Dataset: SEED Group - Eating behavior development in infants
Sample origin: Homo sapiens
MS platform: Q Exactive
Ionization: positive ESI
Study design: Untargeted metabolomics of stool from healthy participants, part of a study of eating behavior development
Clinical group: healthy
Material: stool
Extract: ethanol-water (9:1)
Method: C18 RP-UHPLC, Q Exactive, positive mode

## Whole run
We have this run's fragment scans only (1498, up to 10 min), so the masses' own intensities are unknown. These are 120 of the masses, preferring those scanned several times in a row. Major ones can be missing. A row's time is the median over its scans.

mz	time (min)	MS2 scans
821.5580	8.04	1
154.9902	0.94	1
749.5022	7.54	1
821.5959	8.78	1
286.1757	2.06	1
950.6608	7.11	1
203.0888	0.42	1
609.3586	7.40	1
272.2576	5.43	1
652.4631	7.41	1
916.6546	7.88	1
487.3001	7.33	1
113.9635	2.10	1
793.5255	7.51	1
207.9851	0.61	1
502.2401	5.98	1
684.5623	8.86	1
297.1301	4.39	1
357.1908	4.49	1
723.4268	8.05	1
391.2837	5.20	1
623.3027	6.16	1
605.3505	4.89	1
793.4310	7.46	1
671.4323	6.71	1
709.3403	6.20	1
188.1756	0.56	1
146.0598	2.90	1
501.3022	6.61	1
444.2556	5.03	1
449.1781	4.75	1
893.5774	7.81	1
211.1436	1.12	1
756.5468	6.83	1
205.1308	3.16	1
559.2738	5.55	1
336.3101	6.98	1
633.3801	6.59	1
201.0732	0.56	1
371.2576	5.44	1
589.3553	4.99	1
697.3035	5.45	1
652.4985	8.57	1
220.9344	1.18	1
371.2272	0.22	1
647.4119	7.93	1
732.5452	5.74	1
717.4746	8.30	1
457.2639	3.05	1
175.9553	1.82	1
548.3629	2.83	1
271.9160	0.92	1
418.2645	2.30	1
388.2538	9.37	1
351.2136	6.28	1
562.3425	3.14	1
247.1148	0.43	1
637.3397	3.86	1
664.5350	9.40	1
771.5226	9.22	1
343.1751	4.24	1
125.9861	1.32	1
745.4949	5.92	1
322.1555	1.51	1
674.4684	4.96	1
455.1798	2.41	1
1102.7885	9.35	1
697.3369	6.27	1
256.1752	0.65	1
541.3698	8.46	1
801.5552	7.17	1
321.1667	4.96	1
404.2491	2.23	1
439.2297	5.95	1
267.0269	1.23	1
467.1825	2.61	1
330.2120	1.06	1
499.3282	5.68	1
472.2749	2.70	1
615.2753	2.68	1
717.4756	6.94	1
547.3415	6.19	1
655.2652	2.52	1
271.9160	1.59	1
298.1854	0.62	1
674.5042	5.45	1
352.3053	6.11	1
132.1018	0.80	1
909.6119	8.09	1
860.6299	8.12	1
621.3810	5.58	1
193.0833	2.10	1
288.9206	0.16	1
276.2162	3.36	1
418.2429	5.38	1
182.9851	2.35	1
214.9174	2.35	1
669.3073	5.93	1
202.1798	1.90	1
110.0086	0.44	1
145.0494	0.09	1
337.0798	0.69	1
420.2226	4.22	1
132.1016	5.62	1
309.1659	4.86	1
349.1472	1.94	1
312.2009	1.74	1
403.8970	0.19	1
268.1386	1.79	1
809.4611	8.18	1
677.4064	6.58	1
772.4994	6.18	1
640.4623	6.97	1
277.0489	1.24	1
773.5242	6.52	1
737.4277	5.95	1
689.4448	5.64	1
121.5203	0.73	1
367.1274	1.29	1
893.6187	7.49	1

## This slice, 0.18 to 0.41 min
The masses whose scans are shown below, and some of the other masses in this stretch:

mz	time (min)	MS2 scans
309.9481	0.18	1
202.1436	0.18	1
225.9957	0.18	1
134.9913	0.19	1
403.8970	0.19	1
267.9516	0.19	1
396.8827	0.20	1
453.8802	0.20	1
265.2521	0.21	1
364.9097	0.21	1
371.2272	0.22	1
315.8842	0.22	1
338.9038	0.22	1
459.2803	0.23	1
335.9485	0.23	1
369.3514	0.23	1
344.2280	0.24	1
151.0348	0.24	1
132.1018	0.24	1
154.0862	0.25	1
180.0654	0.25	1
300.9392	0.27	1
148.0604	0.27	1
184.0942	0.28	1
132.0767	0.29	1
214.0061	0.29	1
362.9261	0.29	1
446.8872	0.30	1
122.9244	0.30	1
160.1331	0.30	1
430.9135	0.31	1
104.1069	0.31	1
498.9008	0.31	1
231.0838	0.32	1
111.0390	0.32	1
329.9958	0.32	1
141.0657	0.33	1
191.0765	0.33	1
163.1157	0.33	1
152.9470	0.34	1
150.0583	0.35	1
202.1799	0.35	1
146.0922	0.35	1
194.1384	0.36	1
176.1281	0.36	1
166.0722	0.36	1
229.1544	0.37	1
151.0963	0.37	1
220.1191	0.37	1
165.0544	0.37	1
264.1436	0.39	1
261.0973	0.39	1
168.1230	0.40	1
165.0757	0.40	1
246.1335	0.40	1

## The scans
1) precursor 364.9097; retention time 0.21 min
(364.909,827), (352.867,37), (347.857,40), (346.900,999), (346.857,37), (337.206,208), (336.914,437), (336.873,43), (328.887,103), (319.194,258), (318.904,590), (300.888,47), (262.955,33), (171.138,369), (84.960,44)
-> Reads as inorganic or metal-containing ion.

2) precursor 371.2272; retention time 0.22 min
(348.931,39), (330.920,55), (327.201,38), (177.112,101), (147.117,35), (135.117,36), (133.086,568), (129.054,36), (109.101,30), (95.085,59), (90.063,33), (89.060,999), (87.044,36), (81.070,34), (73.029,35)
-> [M+H]+ of C16H34O9, probably Octaethylene glycol, OCCOCCOCCOCCOCCOCCOCCOCCO. Likely class: Organooxygen compounds.
Chance of each structure for C16H34O9 [M+H]+:
- Octaethylene glycol, OCCOCCOCCOCCOCCOCCOCCOCCO (89%)
- none of these (11%)
Peaks:
- m/z 177.112 C8H17O4+
- m/z 95.085 C7H11+
- m/z 89.060 C4H9O2+

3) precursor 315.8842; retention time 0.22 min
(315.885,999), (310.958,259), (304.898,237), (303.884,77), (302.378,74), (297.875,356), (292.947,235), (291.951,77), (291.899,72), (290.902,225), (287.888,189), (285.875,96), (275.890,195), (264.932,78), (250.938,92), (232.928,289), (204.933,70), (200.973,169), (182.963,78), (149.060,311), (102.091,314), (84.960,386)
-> Reads as inorganic or metal-containing ion.

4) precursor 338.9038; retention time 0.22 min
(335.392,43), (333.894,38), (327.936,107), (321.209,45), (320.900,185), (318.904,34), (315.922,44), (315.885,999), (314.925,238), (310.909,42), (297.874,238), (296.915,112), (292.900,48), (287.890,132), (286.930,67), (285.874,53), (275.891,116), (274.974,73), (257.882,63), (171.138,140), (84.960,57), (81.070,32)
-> Reads as inorganic or metal-containing ion.

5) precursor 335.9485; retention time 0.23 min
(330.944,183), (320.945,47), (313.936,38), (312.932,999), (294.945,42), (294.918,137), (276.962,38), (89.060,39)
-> Reads as inorganic or metal-containing ion.

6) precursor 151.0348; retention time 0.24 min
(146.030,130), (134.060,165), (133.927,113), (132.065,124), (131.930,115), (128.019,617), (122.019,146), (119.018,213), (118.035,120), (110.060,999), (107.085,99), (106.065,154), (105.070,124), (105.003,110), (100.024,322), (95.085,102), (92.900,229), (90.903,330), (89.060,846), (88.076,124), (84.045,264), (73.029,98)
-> Likely magnesium adduct ion: MgC5H7N2O2+. A better scan would help confirm this.

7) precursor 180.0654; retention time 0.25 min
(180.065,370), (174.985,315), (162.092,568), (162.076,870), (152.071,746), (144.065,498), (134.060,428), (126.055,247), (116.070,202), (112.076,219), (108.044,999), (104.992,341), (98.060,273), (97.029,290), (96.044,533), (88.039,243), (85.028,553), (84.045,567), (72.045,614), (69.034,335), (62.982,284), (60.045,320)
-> Losses from the precursor: CO to 152.071, CH2O2 to 134.060. Low-mass fragments fit 152.071 C8H10NO2+, 126.055 C6H8NO2+, 116.070 C5H10NO2+, 108.044 C6H6NO+, 97.029 C5H5O2+, 88.039 C3H6NO2+, 85.028 C4H5O2+, 84.045 C4H6NO+, 72.045 C3H6NO+, 69.034 C4H5O+, 60.045 C2H6NO+.

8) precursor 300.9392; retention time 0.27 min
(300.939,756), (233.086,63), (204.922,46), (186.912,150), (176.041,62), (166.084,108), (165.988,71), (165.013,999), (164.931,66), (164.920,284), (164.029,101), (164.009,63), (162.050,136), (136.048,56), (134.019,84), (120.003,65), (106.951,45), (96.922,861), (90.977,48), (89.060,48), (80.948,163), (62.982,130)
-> Reads as inorganic or metal-containing ion. A better scan would help confirm this.

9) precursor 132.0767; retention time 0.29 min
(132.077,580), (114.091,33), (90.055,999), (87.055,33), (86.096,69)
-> [M+H]+ of C4H9N3O2, probably Creatine, CN(CC(=O)O)C(=N)N. Likely class: Carboxylic acids and derivatives.
Chance of each structure for C4H9N3O2 [M+H]+:
- Creatine, CN(CC(=O)O)C(=N)N (88%)
- none of these (12%)
Peaks:
- m/z 132.077 C4H10N3O2+ (precursor)
- m/z 90.055 C3H8NO2+

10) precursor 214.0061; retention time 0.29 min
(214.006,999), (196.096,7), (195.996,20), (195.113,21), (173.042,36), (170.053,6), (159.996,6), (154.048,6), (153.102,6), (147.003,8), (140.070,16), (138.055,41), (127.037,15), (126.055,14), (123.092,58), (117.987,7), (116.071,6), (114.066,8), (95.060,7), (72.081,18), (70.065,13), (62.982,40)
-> Losses from the precursor: H2O to 195.996.

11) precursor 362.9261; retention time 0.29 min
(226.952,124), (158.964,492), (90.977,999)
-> Reads as salt cluster ion.

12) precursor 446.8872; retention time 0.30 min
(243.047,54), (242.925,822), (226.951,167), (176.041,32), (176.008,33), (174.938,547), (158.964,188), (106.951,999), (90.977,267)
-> Reads as inorganic or metal-containing ion.

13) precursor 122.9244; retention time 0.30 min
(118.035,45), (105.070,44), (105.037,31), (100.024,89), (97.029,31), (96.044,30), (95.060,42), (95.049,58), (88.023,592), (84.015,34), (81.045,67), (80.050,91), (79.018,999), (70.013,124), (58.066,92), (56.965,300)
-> No annotation.

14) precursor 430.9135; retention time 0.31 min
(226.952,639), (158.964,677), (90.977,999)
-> Reads as salt cluster ion.

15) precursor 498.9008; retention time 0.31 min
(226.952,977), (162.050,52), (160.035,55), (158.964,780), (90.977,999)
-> Reads as salt cluster ion.

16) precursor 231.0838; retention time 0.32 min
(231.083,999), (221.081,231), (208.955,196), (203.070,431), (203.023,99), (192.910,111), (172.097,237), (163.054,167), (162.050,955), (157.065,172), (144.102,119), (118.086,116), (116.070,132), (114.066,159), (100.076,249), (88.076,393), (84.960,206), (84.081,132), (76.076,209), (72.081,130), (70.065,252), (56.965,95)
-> Low-mass fragments fit 88.076 C4H10NO+, 84.081 C5H10N+, 76.076 C3H10NO+, 72.081 C4H10N+, 70.065 C4H8N+.

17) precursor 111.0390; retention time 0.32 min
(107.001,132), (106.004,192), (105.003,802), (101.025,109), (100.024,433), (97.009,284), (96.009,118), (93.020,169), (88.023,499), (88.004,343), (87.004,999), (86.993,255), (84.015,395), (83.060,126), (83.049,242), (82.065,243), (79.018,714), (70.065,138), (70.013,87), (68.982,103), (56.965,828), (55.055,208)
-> Unknown.

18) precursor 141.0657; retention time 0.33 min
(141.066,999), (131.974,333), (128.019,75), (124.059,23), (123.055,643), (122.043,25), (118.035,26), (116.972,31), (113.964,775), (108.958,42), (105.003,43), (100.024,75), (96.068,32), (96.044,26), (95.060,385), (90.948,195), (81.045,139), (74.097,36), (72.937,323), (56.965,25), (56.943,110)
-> Ion C6H9N2O2+, likely [M+H]+ of C6H8N2O2; structure open.

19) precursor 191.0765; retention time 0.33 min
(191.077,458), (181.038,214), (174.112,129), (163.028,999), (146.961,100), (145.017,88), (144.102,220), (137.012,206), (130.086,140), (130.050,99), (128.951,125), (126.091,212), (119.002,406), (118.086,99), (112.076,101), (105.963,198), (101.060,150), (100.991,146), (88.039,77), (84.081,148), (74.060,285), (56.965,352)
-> Low-mass fragments fit 88.039 C3H6NO2+.

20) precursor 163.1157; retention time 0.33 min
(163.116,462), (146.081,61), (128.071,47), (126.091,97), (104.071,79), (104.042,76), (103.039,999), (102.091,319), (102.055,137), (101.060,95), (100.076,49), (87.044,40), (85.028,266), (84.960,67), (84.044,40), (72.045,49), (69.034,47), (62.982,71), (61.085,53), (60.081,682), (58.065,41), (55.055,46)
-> The ion is C7H16NO3+. Likely class: Organonitrogen compounds. The selected precursor is its M+1 isotope peak.

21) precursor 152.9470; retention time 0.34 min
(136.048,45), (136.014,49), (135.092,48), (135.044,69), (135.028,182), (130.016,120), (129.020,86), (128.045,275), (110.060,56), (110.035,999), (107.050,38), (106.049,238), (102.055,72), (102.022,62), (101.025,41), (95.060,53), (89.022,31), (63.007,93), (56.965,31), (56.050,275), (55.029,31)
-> Unassigned.

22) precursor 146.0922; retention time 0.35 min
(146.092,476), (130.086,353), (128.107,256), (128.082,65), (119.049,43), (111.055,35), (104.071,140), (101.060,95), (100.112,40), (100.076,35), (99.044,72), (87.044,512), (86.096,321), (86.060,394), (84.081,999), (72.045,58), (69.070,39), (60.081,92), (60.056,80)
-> Ion C5H12N3O2+, likely [M+H]+ of C5H11N3O2; structure open.

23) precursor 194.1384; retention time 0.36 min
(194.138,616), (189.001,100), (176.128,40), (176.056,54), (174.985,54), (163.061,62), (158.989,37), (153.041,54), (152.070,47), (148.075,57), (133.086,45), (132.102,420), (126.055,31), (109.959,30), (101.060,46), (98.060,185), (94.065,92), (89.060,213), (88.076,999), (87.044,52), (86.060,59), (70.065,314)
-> Ion C8H20NO4+, likely [M+H]+ of C8H19NO4; structure open.
Peaks:
- m/z 194.138 C8H20NO4+ (precursor)
- m/z 176.128 C8H18NO3+
- m/z 132.102 C6H14NO2+
- m/z 101.060 C5H9O2+
- m/z 98.060 C5H8NO+
- m/z 94.065 C6H8N+
- m/z 89.060 C4H9O2+
- m/z 88.076 C4H10NO+
- m/z 87.044 C4H7O2+
- m/z 86.060 C4H8NO+
- m/z 70.065 C4H8N+

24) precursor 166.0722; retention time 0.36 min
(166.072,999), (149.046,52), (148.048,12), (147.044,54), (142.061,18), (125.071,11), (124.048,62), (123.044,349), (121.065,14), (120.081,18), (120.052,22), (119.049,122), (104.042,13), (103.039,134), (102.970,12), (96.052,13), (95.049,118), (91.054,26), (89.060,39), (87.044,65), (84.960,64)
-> Tentative composition C6H8N5O+.

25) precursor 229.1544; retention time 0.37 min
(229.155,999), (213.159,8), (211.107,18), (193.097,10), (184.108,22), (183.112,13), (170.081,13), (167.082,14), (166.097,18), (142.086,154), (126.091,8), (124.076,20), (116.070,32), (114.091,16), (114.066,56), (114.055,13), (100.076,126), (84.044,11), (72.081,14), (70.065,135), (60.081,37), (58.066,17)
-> [M]+ of C11H21N2O3; best candidate, uncertain: Tmap, CC(C(=O)N1CCCC1C(=O)[O-])[N+](C)(C)C. Likely class: Carboxylic acids and derivatives.
Chance of each structure for C11H20N2O3 [M]+:
- Tmap, CC(C(=O)N1CCCC1C(=O)[O-])[N+](C)(C)C (66%)
- none of these (34%)
Peaks:
- m/z 229.155 C11H21N2O3+ (precursor)
- m/z 183.112 C9H15N2O2+
- m/z 170.081 C8H12NO3+
- m/z 167.082 C8H11N2O2+
- m/z 142.086 C7H12NO2+
- m/z 126.091 C7H12NO+
- m/z 124.076 C7H10NO+
- m/z 116.070 C5H10NO2+
- m/z 114.091 C6H12NO+
- m/z 114.055 C5H8NO2+
- m/z 100.076 C5H10NO+
- m/z 84.044 C4H6NO+
- m/z 72.081 C4H10N+
- m/z 70.065 C4H8N+
- m/z 60.081 C3H10N+
- m/z 58.066 C3H8N+

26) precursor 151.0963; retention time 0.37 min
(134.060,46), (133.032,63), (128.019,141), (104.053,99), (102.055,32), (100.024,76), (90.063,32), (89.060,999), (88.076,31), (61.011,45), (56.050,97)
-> [M+H]+ of C6H14O4, probably Triethylene glycol, OCCOCCOCCO. Likely class: Organooxygen compounds.
Chance of each structure for C6H14O4 [M+H]+:
- Triethylene glycol, OCCOCCOCCO (76%)
- none of these (24%)
Peaks:
- m/z 89.060 C4H9O2+

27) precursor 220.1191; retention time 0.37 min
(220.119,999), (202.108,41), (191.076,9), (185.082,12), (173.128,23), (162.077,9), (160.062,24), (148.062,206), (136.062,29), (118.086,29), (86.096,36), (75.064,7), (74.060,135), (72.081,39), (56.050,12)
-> [M+H]+ of C10H13N5O; best candidate, uncertain: Zeatin, CC(=CCNc1nc[nH]c2ncnc1-2)CO.
Chance of each structure for C10H13N5O [M+H]+:
- Zeatin, CC(=CCNc1nc[nH]c2ncnc1-2)CO (62%)
- 1-(7H-purin-6-yl)piperidin-4-ol, OC1CCN(c2ncnc3nc[nH]c23)CC1 (4%)
- none of these (34%)
Peaks:
- m/z 220.119 C10H14N5O+ (precursor)
- m/z 202.108 C10H12N5+
- m/z 185.082 C10H9N4+
- m/z 162.077 C7H8N5+
- m/z 160.062 C7H6N5+
- m/z 148.062 C6H6N5+
- m/z 136.062 C5H6N5+
- m/z 74.060 C3H8NO+
- m/z 72.081 C4H10N+
- m/z 56.050 C3H6N+

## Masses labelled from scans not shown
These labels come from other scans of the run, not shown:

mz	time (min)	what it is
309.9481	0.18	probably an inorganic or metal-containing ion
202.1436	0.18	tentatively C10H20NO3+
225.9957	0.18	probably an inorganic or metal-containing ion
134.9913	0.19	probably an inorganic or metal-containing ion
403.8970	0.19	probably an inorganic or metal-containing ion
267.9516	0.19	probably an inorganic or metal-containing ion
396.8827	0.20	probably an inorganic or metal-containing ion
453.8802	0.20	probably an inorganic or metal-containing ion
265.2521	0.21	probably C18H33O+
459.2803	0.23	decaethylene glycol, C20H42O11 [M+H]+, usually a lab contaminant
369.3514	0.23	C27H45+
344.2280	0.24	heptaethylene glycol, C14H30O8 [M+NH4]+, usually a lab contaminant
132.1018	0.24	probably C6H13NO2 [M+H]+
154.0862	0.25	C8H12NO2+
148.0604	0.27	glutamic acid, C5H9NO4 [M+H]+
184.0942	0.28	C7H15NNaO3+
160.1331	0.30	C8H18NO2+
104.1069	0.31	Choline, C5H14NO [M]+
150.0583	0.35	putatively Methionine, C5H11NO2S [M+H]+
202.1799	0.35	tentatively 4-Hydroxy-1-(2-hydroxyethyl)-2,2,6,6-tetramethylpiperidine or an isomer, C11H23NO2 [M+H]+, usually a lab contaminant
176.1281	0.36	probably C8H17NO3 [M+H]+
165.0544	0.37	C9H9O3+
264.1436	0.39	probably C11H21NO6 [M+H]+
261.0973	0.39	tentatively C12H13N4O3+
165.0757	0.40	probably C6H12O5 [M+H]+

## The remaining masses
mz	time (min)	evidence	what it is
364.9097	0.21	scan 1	probably an inorganic or metal-containing ion
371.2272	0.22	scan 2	likely Octaethylene glycol, C16H34O9 [M+H]+, usually a lab contaminant
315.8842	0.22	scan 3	probably an inorganic or metal-containing ion
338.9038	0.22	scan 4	probably an inorganic or metal-containing ion
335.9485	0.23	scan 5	probably an inorganic or metal-containing ion
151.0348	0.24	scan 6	probably a magnesium adduct ion
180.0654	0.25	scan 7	no label
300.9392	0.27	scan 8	probably an inorganic or metal-containing ion
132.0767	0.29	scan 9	likely Creatine, C4H9N3O2 [M+H]+
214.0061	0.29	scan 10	no label
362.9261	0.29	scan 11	probably a salt cluster ion
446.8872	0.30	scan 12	probably an inorganic or metal-containing ion
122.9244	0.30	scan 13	no label
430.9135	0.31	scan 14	probably a salt cluster ion
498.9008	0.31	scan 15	probably a salt cluster ion
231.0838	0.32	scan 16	no label
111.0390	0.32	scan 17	no label
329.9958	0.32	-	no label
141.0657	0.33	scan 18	probably C6H8N2O2 [M+H]+
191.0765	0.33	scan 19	no label
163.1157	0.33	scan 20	perhaps an isotope peak of C7H16NO3+
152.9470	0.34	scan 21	no label
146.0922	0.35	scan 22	probably C5H11N3O2 [M+H]+
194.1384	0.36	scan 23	probably C8H19NO4 [M+H]+
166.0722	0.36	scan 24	tentatively C6H8N5O+
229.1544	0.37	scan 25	tentatively Tmap, C11H21N2O3 [M]+
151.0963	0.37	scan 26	likely Triethylene glycol, C6H14O4 [M+H]+, usually a lab contaminant
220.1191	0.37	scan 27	tentatively Zeatin, C10H13N5O [M+H]+
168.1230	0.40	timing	probably [M+NH4]+ of the molecule that gives 151.0963 (likely Triethylene glycol), usually a lab contaminant
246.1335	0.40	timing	probably [M+H-H2O]+ of the molecule that gives 264.1436 (C11H21NO6)

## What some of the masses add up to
- At 0.37 min, 2 masses probably come from one molecule, likely Triethylene glycol (C6H14O4), usually a lab contaminant: 151.0963 [M+H]+ and 168.1230 [M+NH4]+.
- At 0.39 min, 2 masses probably come from one molecule, C11H21NO6: 264.1436 [M+H]+ and 246.1335 [M+H-H2O]+.